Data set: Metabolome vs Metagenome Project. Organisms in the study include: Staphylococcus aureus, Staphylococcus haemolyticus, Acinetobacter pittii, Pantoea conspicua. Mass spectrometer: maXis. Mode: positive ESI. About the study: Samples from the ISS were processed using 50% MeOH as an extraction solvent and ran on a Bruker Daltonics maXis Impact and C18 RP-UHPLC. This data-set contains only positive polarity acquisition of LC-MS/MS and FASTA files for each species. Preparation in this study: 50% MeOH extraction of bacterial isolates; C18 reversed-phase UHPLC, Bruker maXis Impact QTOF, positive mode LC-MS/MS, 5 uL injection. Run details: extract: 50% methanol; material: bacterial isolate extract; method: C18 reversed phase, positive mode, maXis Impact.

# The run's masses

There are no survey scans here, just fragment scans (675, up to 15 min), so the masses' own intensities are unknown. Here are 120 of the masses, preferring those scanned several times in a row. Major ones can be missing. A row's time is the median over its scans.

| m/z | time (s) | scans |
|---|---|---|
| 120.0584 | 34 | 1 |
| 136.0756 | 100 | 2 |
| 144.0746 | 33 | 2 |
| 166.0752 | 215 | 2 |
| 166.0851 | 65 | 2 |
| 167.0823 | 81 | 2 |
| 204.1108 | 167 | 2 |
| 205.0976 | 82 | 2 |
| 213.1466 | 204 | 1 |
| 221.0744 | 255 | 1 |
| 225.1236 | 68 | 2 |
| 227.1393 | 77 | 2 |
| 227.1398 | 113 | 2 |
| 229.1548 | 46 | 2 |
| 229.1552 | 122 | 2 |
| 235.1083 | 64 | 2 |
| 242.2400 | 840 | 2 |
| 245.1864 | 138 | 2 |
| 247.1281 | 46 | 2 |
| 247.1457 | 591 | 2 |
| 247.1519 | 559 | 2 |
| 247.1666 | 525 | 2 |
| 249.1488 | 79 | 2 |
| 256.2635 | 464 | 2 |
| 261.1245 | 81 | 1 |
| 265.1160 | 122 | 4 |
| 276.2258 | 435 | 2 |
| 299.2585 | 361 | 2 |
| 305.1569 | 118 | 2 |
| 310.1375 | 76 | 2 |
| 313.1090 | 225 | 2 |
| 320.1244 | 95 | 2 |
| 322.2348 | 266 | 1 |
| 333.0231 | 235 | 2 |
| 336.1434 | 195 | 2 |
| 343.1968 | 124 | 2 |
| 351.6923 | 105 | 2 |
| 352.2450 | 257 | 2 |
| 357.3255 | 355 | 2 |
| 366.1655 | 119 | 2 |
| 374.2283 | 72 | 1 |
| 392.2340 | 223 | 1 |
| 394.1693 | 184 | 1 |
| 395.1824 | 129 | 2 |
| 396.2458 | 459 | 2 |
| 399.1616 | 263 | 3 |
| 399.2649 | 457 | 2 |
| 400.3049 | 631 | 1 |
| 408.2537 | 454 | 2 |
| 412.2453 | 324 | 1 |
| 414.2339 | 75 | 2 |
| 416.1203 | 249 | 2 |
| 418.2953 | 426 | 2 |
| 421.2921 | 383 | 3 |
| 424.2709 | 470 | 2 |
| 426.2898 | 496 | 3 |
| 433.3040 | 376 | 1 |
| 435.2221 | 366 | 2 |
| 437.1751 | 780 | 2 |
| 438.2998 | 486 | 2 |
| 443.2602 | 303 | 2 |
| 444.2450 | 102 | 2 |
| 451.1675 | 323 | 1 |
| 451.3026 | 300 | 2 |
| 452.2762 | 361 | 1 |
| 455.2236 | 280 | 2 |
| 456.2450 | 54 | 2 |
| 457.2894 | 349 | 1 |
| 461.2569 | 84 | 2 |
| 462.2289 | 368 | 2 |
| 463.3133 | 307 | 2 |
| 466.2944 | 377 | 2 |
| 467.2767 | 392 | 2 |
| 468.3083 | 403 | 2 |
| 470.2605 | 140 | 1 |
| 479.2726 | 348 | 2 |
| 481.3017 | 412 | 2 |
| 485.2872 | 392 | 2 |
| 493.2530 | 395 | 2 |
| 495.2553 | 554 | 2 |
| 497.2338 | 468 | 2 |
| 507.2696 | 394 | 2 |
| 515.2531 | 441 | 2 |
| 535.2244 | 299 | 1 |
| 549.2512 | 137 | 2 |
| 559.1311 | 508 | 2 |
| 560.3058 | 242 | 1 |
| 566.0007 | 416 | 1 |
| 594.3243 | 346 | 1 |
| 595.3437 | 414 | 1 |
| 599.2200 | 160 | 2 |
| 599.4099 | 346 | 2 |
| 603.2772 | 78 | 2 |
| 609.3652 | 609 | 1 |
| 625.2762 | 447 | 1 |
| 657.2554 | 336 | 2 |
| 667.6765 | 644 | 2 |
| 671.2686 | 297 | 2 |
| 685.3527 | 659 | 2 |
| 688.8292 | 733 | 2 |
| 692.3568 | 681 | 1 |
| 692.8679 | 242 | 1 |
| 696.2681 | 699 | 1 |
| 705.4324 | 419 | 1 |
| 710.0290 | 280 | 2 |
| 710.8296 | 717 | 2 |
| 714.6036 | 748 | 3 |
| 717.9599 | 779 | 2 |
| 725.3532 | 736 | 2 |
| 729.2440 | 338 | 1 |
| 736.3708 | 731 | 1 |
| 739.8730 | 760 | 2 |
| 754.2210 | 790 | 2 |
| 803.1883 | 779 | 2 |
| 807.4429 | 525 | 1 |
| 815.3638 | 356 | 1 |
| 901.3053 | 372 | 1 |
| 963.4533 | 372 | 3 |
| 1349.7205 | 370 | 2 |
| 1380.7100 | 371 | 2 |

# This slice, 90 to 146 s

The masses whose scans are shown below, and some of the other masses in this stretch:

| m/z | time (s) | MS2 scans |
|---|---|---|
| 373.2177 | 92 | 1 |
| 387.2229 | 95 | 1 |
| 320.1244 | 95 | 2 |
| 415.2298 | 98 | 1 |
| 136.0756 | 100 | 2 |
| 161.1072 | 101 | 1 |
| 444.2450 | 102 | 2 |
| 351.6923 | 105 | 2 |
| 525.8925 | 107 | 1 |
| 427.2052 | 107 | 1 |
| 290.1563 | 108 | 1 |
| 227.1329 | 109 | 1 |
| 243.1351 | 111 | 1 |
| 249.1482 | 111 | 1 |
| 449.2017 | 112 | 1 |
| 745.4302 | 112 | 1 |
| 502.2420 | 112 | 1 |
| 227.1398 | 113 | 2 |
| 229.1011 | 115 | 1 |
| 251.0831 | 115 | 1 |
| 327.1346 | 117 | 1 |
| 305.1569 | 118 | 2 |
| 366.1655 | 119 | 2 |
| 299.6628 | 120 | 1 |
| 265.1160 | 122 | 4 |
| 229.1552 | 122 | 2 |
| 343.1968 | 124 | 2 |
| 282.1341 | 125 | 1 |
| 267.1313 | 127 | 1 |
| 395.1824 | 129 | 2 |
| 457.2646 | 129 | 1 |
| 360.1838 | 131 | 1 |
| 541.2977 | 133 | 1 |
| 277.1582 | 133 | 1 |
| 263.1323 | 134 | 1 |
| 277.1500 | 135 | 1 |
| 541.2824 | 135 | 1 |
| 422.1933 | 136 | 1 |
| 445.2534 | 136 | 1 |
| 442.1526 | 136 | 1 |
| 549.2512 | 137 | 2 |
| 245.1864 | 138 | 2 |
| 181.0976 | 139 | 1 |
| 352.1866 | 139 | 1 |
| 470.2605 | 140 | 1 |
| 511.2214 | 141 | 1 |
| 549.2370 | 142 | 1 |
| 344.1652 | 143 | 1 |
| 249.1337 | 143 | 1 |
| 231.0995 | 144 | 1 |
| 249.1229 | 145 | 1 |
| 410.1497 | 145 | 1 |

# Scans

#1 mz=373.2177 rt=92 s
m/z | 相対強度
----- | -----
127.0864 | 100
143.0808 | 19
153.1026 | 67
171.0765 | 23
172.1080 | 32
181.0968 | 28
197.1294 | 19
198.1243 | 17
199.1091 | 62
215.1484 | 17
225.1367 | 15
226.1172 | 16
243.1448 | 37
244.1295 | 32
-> Fragments with one fitting formula: 153.1026 C8H13N2O+, 143.0808 C6H11N2O2+.

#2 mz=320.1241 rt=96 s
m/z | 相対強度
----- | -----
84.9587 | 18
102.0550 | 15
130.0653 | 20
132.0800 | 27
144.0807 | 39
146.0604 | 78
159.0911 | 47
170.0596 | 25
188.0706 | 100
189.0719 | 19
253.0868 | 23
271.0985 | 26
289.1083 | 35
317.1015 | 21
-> Ion C15H18N3O5+, likely [M+H]+ of C15H17N3O5; structure open. Confidence 0.96. Class: Carboxylic acids and derivatives.
Possible structures for C15H17N3O5 [M+H]+ (probability):
aspartyltryptophan, NC(CC(=O)O)C(=O)NC(Cc1c[nH]c2ccccc12)C(=O)O: 0.21
other: 0.79
Peaks:
102.0550: C4H8NO2+
130.0653: C9H8N+
132.0800: C9H10N+
144.0807: C10H10N+
146.0604: C9H8NO+
159.0911: C10H11N2+
170.0596: C11H8NO+
188.0706: C11H10NO2+

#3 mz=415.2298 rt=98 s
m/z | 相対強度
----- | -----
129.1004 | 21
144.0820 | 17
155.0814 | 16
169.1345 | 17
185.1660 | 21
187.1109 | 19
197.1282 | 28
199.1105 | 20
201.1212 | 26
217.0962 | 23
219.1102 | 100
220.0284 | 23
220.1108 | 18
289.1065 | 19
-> Unknown.

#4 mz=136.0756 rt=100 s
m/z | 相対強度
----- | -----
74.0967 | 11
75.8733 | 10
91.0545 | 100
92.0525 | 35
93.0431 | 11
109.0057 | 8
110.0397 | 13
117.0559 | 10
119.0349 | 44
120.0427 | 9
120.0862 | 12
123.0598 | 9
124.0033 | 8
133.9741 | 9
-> Composition C8H10NO+; not identified further. Much of the strong signal is not assigned to this ion.

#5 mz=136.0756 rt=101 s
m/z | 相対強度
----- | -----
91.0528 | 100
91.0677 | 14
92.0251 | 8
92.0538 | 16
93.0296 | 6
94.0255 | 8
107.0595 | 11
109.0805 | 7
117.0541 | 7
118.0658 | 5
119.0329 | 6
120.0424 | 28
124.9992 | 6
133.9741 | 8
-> Composition C8H10NO+; not identified further. A better scan would help confirm this.

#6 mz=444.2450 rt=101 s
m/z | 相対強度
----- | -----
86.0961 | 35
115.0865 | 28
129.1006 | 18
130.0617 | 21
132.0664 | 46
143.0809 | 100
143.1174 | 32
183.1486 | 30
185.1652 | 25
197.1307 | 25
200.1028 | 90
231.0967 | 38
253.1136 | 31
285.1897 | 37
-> Fragments with one fitting formula: 143.0809 C6H11N2O2+, 115.0865 C5H11N2O+, 86.0961 C5H12N+. Often a marker: 86.0961 (leucine or isoleucine immonium); isomers are possible.

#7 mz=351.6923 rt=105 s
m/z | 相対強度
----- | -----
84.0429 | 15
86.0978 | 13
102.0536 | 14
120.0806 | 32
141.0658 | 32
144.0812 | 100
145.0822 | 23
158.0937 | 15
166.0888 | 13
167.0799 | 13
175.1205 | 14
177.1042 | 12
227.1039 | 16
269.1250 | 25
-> Fragments with one fitting formula: 144.0812 C10H10N+, 120.0806 C8H10N+. Often a marker: 120.0806 (phenylalanine immonium); isomers are possible.

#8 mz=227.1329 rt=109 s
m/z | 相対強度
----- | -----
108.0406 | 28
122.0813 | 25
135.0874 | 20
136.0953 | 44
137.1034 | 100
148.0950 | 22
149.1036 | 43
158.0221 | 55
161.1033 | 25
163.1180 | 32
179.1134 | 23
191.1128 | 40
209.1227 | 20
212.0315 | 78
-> Precursor loses H2O to 209.1227.

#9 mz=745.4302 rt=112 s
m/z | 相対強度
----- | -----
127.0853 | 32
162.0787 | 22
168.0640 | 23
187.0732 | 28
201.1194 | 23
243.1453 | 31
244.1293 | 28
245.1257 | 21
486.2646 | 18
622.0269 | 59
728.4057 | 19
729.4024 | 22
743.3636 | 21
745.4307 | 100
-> No annotation.

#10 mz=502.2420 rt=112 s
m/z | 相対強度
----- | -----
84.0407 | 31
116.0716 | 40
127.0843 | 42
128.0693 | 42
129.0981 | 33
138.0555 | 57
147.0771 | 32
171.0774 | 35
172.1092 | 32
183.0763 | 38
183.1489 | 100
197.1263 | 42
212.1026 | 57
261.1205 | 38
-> Fragments with one fitting formula: 138.0555 C7H8NO2+.

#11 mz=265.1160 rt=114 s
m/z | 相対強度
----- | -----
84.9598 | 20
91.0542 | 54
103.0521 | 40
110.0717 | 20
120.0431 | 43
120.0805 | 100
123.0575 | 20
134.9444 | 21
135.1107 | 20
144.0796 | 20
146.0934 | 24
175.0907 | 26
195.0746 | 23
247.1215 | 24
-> Fragments with one fitting formula: 120.0805 C8H10N+, 91.0542 C7H7+. Often a marker: 120.0805 (phenylalanine immonium), 91.0542 (benzyl or tropylium); isomers are possible.

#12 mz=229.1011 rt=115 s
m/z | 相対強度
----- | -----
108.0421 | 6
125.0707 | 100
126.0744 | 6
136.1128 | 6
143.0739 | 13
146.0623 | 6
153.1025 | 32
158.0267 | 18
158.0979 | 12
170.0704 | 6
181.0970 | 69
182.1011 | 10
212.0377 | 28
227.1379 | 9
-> Ion C10H17N2O2S+, likely [M+H]+ of C10H16N2O2S; structure open. Confidence 0.92.
Possible structures for C10H16N2O2S [M+H]+ (probability):
cyclo(methionylpropyl), CSCCC1NC(=O)C2CCCN2C1=O: 0.52
other: 0.48
Peaks:
125.0707: C6H9N2O+
136.1128: C9H14N+ (loss of CH3NO2S)
146.0623: C6H12NOS+ (loss of C4H5NO)
153.1025: C8H13N2O+ (loss of C2H4OS)
158.0267: C6H8NO2S+ (loss of C4H9N)
181.0970: C9H13N2O2+ (loss of CH4S)

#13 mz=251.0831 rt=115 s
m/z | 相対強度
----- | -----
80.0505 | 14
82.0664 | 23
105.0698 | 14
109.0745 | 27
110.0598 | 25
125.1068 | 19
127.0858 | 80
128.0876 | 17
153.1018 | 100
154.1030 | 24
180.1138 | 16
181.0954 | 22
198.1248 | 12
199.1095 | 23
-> Comes out with scan 12, and the two masses fit one molecule, C10H16N2O2S, as [M+H]+ there and [M+Na]+ here. That would make the ion C10H16N2NaO2S+.
Peaks:
105.0698: C8H9+
110.0598: C6H8NO+
125.1068: C7H13N2+
127.0858: C6H11N2O+
153.1018: C8H13N2O+ (loss of C2H3NaOS)
181.0954: C7H14N2NaO2+ (loss of C3H2S)

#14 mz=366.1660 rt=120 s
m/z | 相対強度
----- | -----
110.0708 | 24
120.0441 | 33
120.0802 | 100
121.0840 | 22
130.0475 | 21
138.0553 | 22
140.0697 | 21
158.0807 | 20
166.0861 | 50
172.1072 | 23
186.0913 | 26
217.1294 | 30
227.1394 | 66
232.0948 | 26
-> Tentative formulas, best first: C17H24N3O6+, score 0.35. Fragments with one fitting formula: 172.1072 C7H14N3O2+, 138.0553 C7H8NO2+, 120.0802 C8H10N+, 110.0708 C5H8N3+. Often a marker: 120.0802 (phenylalanine immonium), 110.0708 (histidine immonium); isomers are possible.

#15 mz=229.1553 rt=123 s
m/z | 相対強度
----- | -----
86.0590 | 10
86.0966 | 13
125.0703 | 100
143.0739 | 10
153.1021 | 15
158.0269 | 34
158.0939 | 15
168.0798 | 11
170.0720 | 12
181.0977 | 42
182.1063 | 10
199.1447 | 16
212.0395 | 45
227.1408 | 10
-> Ion formula probably C11H21N2O3+. The call may need more than this one scan. Confidence 0.69.
Peaks:
86.0590: C4H8NO+
86.0966: C5H12N+
125.0703: C6H9N2O+
153.1021: C8H13N2O+ (loss of C3H8O2)
181.0977: C9H13N2O2+
199.1447: C10H19N2O2+ (loss of CH2O)

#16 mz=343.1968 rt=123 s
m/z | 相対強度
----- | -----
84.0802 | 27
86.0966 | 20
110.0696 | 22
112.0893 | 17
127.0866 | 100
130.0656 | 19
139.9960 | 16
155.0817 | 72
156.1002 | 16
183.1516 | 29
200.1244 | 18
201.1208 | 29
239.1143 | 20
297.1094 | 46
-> Ion formula probably C15H27N4O5+. A better scan would help confirm this.

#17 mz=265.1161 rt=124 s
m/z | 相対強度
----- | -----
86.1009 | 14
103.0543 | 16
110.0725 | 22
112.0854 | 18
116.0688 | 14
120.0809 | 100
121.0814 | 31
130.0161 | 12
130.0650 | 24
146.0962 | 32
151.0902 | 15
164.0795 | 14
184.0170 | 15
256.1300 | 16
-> Ion formula probably C11H18N2NaO4+. Another ion of the same compound would help confirm this.

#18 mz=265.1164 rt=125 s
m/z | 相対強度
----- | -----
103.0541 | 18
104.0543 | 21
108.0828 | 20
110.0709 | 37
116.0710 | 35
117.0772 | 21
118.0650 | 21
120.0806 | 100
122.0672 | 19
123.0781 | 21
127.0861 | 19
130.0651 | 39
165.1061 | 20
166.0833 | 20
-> Ion formula probably C11H18N2NaO4+. Another ion of the same compound would help confirm this. Confidence 0.86.
Peaks:
103.0541: C8H7+
116.0710: C5H10NO2+
118.0650: C8H8N+
120.0806: C8H10N+
123.0781: C6H12NaO+
127.0861: C6H11N2O+
130.0651: C9H8N+
166.0833: C7H13NNaO2+ (loss of C4H5NO2)

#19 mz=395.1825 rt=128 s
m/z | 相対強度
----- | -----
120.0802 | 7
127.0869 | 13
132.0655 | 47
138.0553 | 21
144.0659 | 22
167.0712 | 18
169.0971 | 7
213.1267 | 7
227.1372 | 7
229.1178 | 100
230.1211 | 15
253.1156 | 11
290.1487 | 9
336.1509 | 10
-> Fragments with one fitting formula: 144.0659 C6H10NO3+, 138.0553 C7H8NO2+, 132.0655 C5H10NO3+, 127.0869 C6H11N2O+, 120.0802 C8H10N+.

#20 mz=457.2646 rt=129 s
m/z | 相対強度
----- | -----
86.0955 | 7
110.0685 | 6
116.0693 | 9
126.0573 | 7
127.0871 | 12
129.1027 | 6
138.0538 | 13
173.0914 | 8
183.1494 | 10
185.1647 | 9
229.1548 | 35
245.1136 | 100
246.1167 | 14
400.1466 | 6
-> Ion C21H37N4O7+, likely [M+H]+ of C21H36N4O7; structure open. Confidence 0.77.
Peaks:
86.0955: C5H12N+
127.0871: C6H11N2O+
129.1027: C6H13N2O+
138.0538: C7H8NO2+
173.0914: C7H13N2O3+
183.1494: C10H19N2O+
185.1647: C10H21N2O+
229.1548: C11H21N2O3+
245.1136: C10H17N2O5+

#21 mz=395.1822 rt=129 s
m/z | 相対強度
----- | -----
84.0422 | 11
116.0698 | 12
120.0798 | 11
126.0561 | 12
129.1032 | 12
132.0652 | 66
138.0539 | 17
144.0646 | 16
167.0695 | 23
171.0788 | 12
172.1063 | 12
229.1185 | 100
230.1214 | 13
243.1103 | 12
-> Fragments with one fitting formula: 144.0646 C6H10NO3+, 132.0652 C5H10NO3+, 120.0798 C8H10N+, 116.0698 C5H10NO2+.

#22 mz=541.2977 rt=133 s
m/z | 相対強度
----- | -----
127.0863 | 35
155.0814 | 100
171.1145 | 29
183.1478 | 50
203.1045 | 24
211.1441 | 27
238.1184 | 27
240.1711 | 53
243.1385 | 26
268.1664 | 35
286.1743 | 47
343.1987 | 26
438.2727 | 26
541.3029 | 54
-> Unknown.

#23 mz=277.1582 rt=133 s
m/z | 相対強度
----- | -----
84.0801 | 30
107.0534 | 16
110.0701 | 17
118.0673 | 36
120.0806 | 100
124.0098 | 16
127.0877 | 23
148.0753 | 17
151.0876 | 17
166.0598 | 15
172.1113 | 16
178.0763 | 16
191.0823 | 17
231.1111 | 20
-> Tentative formulas, best first: C12H25N2O3S+, score 0.09. Fragments with one fitting formula: 84.0801 C5H10N+. Often a marker: 84.0801 (lysine or pipecolate immonium); isomers are possible.

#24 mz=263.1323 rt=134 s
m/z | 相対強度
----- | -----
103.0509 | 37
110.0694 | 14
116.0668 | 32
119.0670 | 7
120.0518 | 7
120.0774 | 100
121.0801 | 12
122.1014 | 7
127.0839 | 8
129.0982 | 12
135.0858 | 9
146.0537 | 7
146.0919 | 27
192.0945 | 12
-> No annotation.

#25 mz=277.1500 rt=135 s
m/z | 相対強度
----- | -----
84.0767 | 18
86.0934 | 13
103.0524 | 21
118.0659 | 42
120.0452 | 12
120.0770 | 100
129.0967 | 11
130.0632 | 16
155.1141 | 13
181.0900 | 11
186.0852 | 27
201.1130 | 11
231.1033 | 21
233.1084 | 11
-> Precursor loses C3H9NO2 to 186.0852. Fragments with one fitting formula: 118.0659 C8H8N+.

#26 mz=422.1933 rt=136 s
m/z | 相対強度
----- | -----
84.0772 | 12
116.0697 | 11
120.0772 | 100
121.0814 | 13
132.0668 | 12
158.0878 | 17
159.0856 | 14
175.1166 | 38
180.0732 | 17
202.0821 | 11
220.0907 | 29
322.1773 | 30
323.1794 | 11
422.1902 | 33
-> Fragments with one fitting formula: 116.0697 C5H10NO2+.

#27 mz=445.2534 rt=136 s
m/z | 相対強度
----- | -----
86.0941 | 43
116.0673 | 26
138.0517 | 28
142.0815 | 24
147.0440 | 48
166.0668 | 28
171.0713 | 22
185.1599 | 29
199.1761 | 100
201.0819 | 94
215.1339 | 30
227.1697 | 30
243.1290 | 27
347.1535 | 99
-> No confident match or formula.

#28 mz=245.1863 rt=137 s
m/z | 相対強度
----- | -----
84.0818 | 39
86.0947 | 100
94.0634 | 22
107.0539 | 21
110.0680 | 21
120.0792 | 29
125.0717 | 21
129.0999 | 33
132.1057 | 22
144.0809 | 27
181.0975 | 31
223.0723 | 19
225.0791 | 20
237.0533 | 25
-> No annotation.

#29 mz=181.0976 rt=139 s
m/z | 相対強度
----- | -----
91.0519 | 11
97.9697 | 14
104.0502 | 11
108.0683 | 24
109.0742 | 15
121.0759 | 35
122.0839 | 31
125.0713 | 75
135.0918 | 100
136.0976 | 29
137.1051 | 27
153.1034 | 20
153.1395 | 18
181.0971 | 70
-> Composition C9H13N2O2+; not identified further. Confidence 0.95.
Peaks:
104.0502: C7H6N+ (loss of C2H7NO2)
108.0683: C6H8N2+•
121.0759: C7H9N2+ (loss of C2H4O2)
122.0839: C7H10N2+•
125.0713: C6H9N2O+ (loss of C3H4O)
135.0918: C8H11N2+ (loss of CH2O2)
181.0971: C9H13N2O2+ (precursor)

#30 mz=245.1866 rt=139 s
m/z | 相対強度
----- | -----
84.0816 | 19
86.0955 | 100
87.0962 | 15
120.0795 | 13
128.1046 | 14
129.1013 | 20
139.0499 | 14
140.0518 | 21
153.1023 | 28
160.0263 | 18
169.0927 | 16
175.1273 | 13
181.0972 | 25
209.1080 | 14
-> Tentative formulas, best first: C12H25N2O3+, score 0.09. Fragments with one fitting formula: 86.0955 C5H12N+, 84.0816 C5H10N+. Often a marker: 86.0955 (leucine or isoleucine immonium), 84.0816 (lysine or pipecolate immonium); isomers are possible.

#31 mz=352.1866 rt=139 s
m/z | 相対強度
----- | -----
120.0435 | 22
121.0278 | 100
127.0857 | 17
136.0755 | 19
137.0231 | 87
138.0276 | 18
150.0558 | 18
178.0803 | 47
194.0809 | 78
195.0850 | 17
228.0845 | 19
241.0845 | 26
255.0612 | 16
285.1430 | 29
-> Ion formula probably C17H26N3O5+. Confidence 0.53.
Peaks:
120.0435: C7H6NO+
121.0278: C7H5O2+
127.0857: C6H11N2O+
136.0755: C8H10NO+
137.0231: C7H5O3+
194.0809: C10H12NO3+
241.0845: C15H13O3+
285.1430: C13H21N2O5+ (loss of C4H5N)

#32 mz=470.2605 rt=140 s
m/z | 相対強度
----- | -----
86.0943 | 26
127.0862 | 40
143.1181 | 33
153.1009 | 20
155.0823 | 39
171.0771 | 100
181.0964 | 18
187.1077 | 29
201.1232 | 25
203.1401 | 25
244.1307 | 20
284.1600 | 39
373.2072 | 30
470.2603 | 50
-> Fragments with one fitting formula: 143.1181 C7H15N2O+.

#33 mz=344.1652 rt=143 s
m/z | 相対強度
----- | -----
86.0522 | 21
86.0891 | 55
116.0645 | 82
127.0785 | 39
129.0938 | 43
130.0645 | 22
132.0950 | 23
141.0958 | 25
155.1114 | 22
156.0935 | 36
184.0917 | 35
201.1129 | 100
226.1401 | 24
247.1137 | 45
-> Fragments with one fitting formula: 130.0645 C9H8N+. Often a marker: 130.0645 (indole methylene); isomers are possible.

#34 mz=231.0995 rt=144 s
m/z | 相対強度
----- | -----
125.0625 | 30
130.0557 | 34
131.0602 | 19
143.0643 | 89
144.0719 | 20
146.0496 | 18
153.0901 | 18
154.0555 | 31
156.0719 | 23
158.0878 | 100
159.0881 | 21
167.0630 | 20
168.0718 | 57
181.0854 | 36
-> No confident match or formula.

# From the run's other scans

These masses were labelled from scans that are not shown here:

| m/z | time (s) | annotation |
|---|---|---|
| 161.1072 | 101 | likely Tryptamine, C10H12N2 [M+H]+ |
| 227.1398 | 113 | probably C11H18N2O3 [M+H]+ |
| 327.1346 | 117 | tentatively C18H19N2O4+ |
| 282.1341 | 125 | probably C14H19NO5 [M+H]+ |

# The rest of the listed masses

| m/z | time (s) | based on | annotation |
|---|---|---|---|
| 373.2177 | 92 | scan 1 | unlabelled |
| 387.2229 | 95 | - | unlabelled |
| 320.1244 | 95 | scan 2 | probably C15H17N3O5 [M+H]+ |
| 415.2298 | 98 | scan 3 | unlabelled |
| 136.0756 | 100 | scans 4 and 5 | probably C8H10NO+ (the spectrum may be mixed) |
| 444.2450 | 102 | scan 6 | unlabelled |
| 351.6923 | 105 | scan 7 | unlabelled |
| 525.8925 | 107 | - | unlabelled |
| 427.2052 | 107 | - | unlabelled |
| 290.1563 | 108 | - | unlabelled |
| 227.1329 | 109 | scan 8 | unlabelled |
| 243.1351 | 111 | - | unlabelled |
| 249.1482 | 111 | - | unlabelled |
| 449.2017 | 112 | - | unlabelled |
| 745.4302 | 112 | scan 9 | unlabelled |
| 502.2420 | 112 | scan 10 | unlabelled |
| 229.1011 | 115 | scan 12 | probably C10H16N2O2S [M+H]+ |
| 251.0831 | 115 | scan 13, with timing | probably [M+Na]+ of the molecule that gives 229.1011 (C10H16N2O2S) |
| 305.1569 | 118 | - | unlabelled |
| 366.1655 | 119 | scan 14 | unlabelled |
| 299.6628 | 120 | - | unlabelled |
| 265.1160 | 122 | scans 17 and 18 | tentatively C11H18N2NaO4+ |
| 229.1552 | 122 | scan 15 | tentatively C11H21N2O3+ |
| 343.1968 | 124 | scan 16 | tentatively C15H27N4O5+ |
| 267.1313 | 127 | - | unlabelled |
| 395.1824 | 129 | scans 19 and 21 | unlabelled |
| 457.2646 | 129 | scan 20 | probably C21H36N4O7 [M+H]+ |
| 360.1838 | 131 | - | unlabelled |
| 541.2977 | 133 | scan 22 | unlabelled |
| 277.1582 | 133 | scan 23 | unlabelled |
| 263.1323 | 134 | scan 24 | unlabelled |
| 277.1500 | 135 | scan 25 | unlabelled |
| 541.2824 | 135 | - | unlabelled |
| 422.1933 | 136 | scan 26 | unlabelled |
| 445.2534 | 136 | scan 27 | unlabelled |
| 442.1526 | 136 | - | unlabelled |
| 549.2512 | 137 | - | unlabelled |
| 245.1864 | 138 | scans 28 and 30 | unlabelled |
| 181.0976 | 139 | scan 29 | C9H13N2O2+ |
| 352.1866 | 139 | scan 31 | tentatively C17H26N3O5+ |
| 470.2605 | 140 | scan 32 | unlabelled |
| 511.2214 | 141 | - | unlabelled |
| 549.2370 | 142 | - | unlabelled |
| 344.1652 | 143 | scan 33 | unlabelled |
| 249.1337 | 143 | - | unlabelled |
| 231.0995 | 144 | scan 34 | unlabelled |
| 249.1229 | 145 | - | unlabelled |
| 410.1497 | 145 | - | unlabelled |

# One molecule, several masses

- At 115 s, 2 masses probably come from one molecule, C10H16N2O2S: 229.1011 [M+H]+ and 251.0831 [M+Na]+.